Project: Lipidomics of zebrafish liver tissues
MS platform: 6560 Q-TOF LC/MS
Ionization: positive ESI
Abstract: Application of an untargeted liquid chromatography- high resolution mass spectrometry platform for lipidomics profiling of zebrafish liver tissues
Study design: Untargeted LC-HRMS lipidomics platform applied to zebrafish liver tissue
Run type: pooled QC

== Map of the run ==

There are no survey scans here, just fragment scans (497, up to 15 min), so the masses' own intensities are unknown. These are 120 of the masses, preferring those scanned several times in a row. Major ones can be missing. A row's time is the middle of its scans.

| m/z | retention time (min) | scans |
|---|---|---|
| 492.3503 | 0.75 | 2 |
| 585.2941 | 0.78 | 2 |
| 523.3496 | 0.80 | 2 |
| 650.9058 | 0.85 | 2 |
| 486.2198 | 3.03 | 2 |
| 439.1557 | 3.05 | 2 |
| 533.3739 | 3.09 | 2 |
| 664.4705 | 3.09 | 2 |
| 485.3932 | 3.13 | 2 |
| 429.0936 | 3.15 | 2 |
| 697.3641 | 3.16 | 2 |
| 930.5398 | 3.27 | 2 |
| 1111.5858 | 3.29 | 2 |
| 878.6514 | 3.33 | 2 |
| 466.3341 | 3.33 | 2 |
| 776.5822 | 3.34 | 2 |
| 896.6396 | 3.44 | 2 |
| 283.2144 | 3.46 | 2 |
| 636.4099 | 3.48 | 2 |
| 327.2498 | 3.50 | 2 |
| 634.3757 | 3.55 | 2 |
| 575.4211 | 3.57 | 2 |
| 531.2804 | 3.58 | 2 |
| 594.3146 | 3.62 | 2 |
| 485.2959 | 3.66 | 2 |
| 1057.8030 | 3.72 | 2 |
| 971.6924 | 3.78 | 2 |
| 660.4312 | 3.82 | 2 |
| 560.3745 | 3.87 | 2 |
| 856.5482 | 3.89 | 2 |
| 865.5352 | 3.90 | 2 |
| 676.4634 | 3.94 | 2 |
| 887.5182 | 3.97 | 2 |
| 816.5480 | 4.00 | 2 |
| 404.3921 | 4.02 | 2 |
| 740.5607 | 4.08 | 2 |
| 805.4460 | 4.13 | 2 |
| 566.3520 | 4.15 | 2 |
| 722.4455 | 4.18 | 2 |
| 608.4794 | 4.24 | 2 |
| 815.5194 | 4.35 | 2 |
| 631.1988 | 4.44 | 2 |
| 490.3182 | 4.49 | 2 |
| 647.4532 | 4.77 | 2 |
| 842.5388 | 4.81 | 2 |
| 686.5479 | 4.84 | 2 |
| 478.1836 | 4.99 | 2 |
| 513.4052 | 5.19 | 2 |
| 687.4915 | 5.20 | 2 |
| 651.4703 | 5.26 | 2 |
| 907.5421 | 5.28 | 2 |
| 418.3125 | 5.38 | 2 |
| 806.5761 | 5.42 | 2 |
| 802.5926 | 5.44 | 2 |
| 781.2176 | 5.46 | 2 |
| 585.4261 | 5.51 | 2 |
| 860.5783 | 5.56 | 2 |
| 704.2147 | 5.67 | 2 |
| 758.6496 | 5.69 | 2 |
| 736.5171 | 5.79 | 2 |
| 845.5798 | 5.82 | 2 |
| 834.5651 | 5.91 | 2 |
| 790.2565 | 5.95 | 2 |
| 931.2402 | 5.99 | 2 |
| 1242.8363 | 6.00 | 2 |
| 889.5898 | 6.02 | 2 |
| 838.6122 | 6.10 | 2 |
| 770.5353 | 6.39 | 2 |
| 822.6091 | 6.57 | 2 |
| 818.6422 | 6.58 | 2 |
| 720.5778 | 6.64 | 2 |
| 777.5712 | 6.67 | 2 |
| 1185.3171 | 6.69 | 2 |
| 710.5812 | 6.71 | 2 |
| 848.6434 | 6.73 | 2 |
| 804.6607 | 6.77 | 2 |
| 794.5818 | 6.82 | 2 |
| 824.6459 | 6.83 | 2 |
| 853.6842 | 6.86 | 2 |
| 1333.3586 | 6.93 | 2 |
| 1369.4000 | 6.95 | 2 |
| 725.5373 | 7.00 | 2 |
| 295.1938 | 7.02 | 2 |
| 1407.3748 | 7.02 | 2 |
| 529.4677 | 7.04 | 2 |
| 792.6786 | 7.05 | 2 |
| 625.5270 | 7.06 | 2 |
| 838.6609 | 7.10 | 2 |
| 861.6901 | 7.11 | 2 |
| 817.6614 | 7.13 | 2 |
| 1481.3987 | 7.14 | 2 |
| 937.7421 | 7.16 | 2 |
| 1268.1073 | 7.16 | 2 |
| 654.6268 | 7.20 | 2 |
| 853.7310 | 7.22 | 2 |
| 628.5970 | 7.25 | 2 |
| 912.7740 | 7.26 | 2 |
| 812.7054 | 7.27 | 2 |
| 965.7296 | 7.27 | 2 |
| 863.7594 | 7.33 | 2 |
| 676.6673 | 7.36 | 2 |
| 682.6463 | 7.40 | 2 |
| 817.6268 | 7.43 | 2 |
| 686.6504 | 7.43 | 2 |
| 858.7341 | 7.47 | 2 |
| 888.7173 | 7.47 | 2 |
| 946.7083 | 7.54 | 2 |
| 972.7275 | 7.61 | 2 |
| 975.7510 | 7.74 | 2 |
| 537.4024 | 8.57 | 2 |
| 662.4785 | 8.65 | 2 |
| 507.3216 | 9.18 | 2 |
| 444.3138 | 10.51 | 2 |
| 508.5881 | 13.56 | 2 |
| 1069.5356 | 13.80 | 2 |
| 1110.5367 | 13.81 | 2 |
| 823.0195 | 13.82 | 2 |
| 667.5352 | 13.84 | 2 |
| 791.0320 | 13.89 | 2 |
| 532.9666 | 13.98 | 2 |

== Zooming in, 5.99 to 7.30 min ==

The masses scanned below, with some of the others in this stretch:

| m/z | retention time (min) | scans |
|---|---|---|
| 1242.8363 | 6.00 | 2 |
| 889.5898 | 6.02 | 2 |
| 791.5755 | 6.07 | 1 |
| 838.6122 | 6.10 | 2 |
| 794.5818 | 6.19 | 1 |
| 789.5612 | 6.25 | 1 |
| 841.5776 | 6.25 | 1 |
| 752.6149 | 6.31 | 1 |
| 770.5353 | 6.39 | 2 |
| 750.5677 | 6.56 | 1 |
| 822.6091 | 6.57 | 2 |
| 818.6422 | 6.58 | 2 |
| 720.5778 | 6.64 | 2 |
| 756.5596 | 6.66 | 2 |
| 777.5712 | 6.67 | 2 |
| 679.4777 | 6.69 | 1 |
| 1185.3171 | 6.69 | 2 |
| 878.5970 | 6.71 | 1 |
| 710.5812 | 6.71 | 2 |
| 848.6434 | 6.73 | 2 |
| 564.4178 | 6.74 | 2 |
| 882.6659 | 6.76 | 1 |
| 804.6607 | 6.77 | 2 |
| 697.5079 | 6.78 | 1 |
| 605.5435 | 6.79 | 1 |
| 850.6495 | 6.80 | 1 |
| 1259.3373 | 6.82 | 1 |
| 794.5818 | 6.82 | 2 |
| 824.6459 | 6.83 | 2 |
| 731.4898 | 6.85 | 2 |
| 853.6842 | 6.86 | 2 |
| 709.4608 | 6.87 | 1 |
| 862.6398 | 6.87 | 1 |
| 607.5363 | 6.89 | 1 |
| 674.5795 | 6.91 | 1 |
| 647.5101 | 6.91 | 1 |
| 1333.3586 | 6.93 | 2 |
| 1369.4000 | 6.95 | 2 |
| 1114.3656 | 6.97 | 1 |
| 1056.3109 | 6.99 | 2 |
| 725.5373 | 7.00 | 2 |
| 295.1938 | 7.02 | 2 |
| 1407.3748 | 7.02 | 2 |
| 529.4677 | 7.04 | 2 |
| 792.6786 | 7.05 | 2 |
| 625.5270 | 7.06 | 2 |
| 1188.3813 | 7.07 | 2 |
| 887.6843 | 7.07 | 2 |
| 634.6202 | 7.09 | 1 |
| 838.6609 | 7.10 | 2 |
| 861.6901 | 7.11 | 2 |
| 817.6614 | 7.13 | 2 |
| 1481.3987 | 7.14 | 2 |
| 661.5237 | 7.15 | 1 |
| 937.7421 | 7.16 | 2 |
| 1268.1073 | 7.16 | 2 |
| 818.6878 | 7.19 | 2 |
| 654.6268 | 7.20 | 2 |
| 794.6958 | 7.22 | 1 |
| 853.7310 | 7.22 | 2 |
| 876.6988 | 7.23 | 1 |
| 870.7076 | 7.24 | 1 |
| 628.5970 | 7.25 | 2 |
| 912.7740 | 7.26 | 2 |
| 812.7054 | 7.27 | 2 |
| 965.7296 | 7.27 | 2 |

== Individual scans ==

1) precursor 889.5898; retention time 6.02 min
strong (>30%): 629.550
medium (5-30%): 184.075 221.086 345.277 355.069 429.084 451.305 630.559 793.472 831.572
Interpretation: C47H86O13P+; most likely C47H85O13P as [M+H]+. No structure assigned. Likely class: Glycerophospholipids.
Annotated peaks: 345.277: C23H37O2+; 451.305: C26H43O6+; 629.550: C41H73O4+; 630.559: C41H74O4+•; 831.572: C45H84O11P+ (C2H2O2 lost)

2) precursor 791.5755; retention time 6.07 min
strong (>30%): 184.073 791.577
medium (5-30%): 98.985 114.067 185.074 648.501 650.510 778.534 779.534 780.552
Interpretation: Tentatively the lipid SM 40:7;O3 (C45H79N2O7P, [M+H]+).
Annotated peaks: 98.985: H4O4P+; 184.073: C5H15NO4P+; 648.501: C42H66NO4+; 791.577: C45H80N2O7P+ precursor

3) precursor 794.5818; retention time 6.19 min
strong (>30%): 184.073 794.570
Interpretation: C45H81NO8P+; most likely C45H80NO8P as [M+H]+. No structure assigned. This scan alone may not settle the call.
Annotated peaks: 184.073: C5H15NO4P+; 794.570: C45H81NO8P+ precursor

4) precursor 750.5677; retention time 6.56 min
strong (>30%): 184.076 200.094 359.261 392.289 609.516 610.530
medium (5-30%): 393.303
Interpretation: Ion formula probably C40H81NO9P+.
Annotated peaks: 184.076: C12H10NO+; 359.261: C26H33N+•; 393.303: C27H39NO+•; 610.530: C37H73NO3P+

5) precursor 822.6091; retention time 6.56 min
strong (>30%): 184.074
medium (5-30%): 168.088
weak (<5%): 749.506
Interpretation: Ion formula probably C47H85NO8P+.
Annotated peaks: 184.074: C5H15NO4P+; 749.506: C43H74O8P+ (C4H11N lost)

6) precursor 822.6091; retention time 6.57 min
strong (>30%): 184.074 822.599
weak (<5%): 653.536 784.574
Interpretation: C47H85NO8P+; most likely C47H84NO8P as [M+H]+. No structure assigned. Likely class: Glycerophospholipids.

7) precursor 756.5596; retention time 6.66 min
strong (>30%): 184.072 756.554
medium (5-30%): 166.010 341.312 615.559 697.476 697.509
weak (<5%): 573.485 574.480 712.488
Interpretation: C42H79NO8P+; most likely C42H78NO8P as [M+H]+. No structure assigned.
Annotated peaks: 184.072: C5H15NO4P+; 573.485: C37H65O4+; 697.476: C39H70O8P+ (C3H9N lost); 712.488: C39H71NO8P+ (C3H8 lost); 756.554: C42H79NO8P+ precursor

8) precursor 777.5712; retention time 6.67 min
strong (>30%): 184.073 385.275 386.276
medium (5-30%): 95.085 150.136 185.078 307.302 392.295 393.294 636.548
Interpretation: Small ions: 95.085 C7H11+.

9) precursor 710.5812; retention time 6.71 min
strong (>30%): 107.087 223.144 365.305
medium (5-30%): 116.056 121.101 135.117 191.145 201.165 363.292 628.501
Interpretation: Ion formula probably C45H76NO5+.
Annotated peaks: 121.101: C9H13+; 135.117: C10H15+; 363.292: C26H37N+•; 365.305: C23H41O3+

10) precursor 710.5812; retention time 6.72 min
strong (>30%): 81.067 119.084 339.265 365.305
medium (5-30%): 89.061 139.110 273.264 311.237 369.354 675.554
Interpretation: Ion formula probably C45H76NO5+. This scan alone may not settle the call.
Annotated peaks: 119.084: C9H11+; 311.237: C22H31O+; 365.305: C23H41O3+; 675.554: C45H73NO3+•

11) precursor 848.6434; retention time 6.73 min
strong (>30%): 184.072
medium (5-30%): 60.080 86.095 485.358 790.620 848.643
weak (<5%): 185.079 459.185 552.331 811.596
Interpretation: Small ions: 86.095 C5H12N+, 60.080 C3H10N+.

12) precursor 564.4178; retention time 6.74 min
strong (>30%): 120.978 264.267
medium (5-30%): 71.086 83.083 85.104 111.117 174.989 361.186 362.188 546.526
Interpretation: Ion formula probably C30H62NO4S2+. This ion alone may not settle the call.
Annotated peaks: 71.086: C5H11+; 111.117: C8H15+; 120.978: C3H5OS2+; 174.989: C6H7O2S2+; 264.267: C18H34N+

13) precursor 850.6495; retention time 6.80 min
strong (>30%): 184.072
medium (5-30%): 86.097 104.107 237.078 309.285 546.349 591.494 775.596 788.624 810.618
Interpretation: Small ions: 104.107 C5H14NO+, 86.097 C5H12N+.

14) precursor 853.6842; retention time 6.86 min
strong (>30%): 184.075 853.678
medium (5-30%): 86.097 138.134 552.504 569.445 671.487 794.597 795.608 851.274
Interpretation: Ion formula probably C49H94N2O7P+.
Annotated peaks: 86.097: C5H12N+; 184.075: C12H10NO+; 569.445: C32H62N2O4P+; 671.487: C37H70NO7P+•; 795.608: C46H86NO7P+•; 853.678: C49H94N2O7P+ precursor

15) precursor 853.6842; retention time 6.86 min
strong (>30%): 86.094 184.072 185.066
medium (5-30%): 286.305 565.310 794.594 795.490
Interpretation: Ion formula probably C49H94N2O7P+.

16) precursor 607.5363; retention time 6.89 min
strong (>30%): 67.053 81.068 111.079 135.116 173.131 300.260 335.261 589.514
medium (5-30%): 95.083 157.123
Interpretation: Small ions: 157.123 C9H17O2+, 135.116 C10H15+.

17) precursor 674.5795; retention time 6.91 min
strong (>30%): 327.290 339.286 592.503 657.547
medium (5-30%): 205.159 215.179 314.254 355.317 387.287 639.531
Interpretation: [M+NH4]+ of DG 39:5, C42H72O5 (rule-based lipid annotation).
Annotated peaks: 205.159: C14H21O+; 215.179: C16H23+; 327.290: C20H39O3+; 387.287: C25H39O3+; 592.503: C37H68O5+•; 639.531: C42H71O4+ (H2O + NH3 lost); 657.547: C42H73O5+ (NH3 lost)

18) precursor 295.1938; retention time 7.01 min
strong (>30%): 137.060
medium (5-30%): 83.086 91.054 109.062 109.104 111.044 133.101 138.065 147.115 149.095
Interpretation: Ion formula probably C17H27O4+.
Annotated peaks: 83.086: C6H11+; 91.054: C7H7+; 111.044: C6H7O2+; 133.101: C10H13+; 137.060: C8H9O2+; 149.095: C10H13O+

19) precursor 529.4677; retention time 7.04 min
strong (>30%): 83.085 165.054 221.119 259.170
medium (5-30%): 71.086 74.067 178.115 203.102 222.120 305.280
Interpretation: [M+H]+ of C35H60O3; a weak lead is CCCCCCCCCCCCCCCCCCOC(=O)C=Cc1cc(C(C)(C)C)c(O)c(C(C)(C)C)c1 or something close to it.
Annotated peaks: 71.086: C5H11+; 83.085: C6H11+; 165.054: C9H9O3+; 259.170: C17H23O2+

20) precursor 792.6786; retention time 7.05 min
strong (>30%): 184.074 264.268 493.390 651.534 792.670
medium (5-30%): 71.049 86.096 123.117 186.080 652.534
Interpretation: Small ions: 123.117 C9H15+, 86.096 C5H12N+.

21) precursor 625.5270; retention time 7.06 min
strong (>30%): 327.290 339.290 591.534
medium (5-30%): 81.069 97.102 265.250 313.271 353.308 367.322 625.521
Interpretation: Neutral losses: H2S to 591.534. Small ions: 97.102 C7H13+, 81.069 C6H9+.

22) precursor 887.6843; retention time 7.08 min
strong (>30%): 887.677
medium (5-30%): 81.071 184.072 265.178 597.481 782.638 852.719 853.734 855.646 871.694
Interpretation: Neutral losses: CH4O to 855.646. Small ions: 81.071 C6H9+.

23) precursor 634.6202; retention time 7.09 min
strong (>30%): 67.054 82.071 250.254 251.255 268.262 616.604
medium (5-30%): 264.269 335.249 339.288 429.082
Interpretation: C41H80NO3+; most likely C41H79NO3 as [M+H]+. No structure assigned.
Annotated peaks: 67.054: C5H7+; 250.254: C17H32N+; 264.269: C18H34N+; 268.262: C17H34NO+; 339.288: C21H39O3+; 616.604: C41H78NO2+ (H2O lost)

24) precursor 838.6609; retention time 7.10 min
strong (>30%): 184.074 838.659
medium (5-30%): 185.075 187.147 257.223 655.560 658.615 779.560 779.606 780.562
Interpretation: Unknown.

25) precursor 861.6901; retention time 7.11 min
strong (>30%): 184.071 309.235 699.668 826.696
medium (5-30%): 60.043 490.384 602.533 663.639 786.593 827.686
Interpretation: Tentatively the lipid SM 44:3;O2 (C49H95N2O6P, [M+Na]+). This ion alone may not settle the call.

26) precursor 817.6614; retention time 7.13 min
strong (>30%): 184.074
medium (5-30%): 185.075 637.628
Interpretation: Ion formula probably C46H91NO8P+. What was isolated is the M+1 isotope of that ion.

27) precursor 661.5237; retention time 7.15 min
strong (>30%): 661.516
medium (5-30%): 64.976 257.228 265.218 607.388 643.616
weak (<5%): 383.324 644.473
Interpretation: Ion formula probably C39H74KO5+. This ion alone may not settle the call.

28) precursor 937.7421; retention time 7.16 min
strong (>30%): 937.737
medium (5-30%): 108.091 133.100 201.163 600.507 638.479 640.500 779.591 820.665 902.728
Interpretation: Unknown.

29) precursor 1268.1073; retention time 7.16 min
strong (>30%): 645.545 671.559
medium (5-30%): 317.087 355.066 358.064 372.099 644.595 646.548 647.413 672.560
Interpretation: Ion formula probably C78H148NaO10+. This ion alone may not settle the call. Some main peaks are unassigned, so the spectrum may be mixed.

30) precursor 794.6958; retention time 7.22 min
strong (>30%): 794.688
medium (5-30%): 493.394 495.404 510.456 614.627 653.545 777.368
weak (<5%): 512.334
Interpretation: Ion formula probably C48H92NO7+. This scan alone may not settle the call.
Annotated peaks: 495.404: C30H55O5+; 614.627: C42H80NO+; 794.688: C48H92NO7+ precursor

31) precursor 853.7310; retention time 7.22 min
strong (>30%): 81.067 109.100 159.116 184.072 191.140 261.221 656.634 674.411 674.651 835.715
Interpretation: Neutral losses: H2O to 835.715. Small ions: 159.116 C12H15+.

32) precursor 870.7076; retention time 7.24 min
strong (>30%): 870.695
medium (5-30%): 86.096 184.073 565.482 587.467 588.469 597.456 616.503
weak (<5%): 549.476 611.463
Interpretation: C50H97NO8P+; most likely C50H96NO8P as [M+H]+. No structure assigned. This scan alone may not settle the call.
Annotated peaks: 86.096: C5H12N+; 184.073: C5H15NO4P+; 565.482: C35H65O5+; 611.463: C32H68O8P+; 616.503: C35H71NO5P+; 870.695: C50H97NO8P+ precursor

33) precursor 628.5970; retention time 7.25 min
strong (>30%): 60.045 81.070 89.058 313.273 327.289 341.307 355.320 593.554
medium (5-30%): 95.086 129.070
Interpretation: Composition C38H78NO5+; not identified further. Likely class: Glycerolipids. This scan alone may not settle the call.
Annotated peaks: 81.070: C6H9+; 95.086: C7H11+; 129.070: C10H9+; 313.273: C19H37O3+; 327.289: C20H39O3+; 355.320: C22H43O3+; 593.554: C38H73O4+ (H2O + NH3 lost)

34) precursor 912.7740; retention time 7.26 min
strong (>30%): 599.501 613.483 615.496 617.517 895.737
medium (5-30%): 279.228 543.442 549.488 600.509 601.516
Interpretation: Ion formula probably C57H102NO7+.
Annotated peaks: 543.442: C35H59O4+; 549.488: C35H65O4+; 599.501: C39H67O4+; 600.509: C39H68O4+•; 601.516: C39H69O4+; 613.483: C39H65O5+; 615.496: C39H67O5+; 617.517: C39H69O5+; 895.737: C57H99O7+ (NH3 lost)

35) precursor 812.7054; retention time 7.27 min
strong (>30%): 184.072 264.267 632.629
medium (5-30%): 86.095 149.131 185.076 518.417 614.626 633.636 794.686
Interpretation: hexosylceramide; HexCer 18:1;O2/24:0; C48H93NO8; [M+H]+. Double-bond positions are not determined.
Annotated peaks: 264.267: C18H34N+; 614.626: C42H80NO+; 632.629: C46H80+•; 633.636: C46H81+; 794.686: C48H92NO7+ (H2O lost)

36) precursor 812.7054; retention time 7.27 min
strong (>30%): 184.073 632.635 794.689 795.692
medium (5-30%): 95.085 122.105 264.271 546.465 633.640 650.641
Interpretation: Neutral losses: H2O to 794.689, C6H12O6 to 632.635. Small ions: 95.085 C7H11+.

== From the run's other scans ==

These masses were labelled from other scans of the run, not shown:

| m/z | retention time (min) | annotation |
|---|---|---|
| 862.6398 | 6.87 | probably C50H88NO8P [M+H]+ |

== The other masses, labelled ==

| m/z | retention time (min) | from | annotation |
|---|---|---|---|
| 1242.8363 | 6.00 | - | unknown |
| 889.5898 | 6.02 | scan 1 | probably C47H85O13P [M+H]+ |
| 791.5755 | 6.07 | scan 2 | tentatively SM 40:7;O3, C45H79N2O7P [M+H]+ |
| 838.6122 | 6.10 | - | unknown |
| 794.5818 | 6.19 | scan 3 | probably C45H80NO8P [M+H]+ |
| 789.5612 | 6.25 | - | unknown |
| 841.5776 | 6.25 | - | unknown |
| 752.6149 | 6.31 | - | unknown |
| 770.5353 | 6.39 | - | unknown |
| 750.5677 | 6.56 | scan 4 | tentatively C40H81NO9P+ |
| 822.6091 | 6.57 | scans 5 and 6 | probably C47H84NO8P [M+H]+ |
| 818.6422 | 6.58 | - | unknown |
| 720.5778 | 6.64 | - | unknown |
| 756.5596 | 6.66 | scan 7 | probably C42H78NO8P [M+H]+ |
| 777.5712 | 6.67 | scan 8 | unknown |
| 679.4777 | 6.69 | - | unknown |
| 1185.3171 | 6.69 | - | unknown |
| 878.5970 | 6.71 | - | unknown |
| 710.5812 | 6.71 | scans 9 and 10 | tentatively C45H76NO5+ |
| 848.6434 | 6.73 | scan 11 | unknown |
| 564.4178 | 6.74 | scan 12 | tentatively C30H62NO4S2+ |
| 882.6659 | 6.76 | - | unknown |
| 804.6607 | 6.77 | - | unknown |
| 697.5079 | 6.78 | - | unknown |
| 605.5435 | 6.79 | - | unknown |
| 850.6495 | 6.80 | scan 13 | unknown |
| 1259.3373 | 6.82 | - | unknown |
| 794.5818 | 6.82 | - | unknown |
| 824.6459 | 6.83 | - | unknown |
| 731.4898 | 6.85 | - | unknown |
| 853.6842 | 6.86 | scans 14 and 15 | tentatively C49H94N2O7P+ |
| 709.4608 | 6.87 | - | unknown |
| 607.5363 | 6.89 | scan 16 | unknown |
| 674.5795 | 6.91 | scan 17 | DG 39:5, C42H72O5 [M+NH4]+ |
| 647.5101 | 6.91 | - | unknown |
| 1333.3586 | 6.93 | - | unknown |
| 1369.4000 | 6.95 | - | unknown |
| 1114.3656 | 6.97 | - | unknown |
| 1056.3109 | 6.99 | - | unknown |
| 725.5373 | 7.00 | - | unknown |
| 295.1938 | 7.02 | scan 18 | tentatively C17H27O4+ |
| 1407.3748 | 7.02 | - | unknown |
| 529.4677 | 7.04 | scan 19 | tentatively CCCCCCCCCCCCCCCCCCOC(=O)C=Cc1cc(C(C)(C)C)c(O)c(C(C)(C)C)c1 or an isomer, C35H60O3 [M+H]+, usually a lab contaminant |
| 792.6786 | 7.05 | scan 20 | unknown |
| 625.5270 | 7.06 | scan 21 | unknown |
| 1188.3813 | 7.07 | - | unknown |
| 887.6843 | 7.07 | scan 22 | unknown |
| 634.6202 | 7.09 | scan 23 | probably C41H79NO3 [M+H]+ |
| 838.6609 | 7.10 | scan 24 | unknown |
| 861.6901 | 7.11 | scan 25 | tentatively SM 44:3;O2, C49H95N2O6P [M+Na]+ |
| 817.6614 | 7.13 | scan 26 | perhaps an isotope peak of C46H91NO8P+ |
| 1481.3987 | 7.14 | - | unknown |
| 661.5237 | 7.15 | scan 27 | tentatively C39H74KO5+ |
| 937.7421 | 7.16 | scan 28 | unknown |
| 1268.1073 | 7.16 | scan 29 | tentatively C78H148NaO10+ (the spectrum may be mixed) |
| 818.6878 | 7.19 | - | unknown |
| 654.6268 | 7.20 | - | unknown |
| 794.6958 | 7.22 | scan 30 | tentatively C48H92NO7+ |
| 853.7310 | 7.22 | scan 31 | unknown |
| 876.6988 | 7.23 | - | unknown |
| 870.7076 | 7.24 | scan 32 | probably C50H96NO8P [M+H]+ |
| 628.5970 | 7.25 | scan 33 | probably C38H78NO5+ |
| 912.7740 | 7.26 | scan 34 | tentatively C57H102NO7+ |
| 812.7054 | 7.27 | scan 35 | HexCer 18:1;O2/24:0, C48H93NO8 [M+H]+ |
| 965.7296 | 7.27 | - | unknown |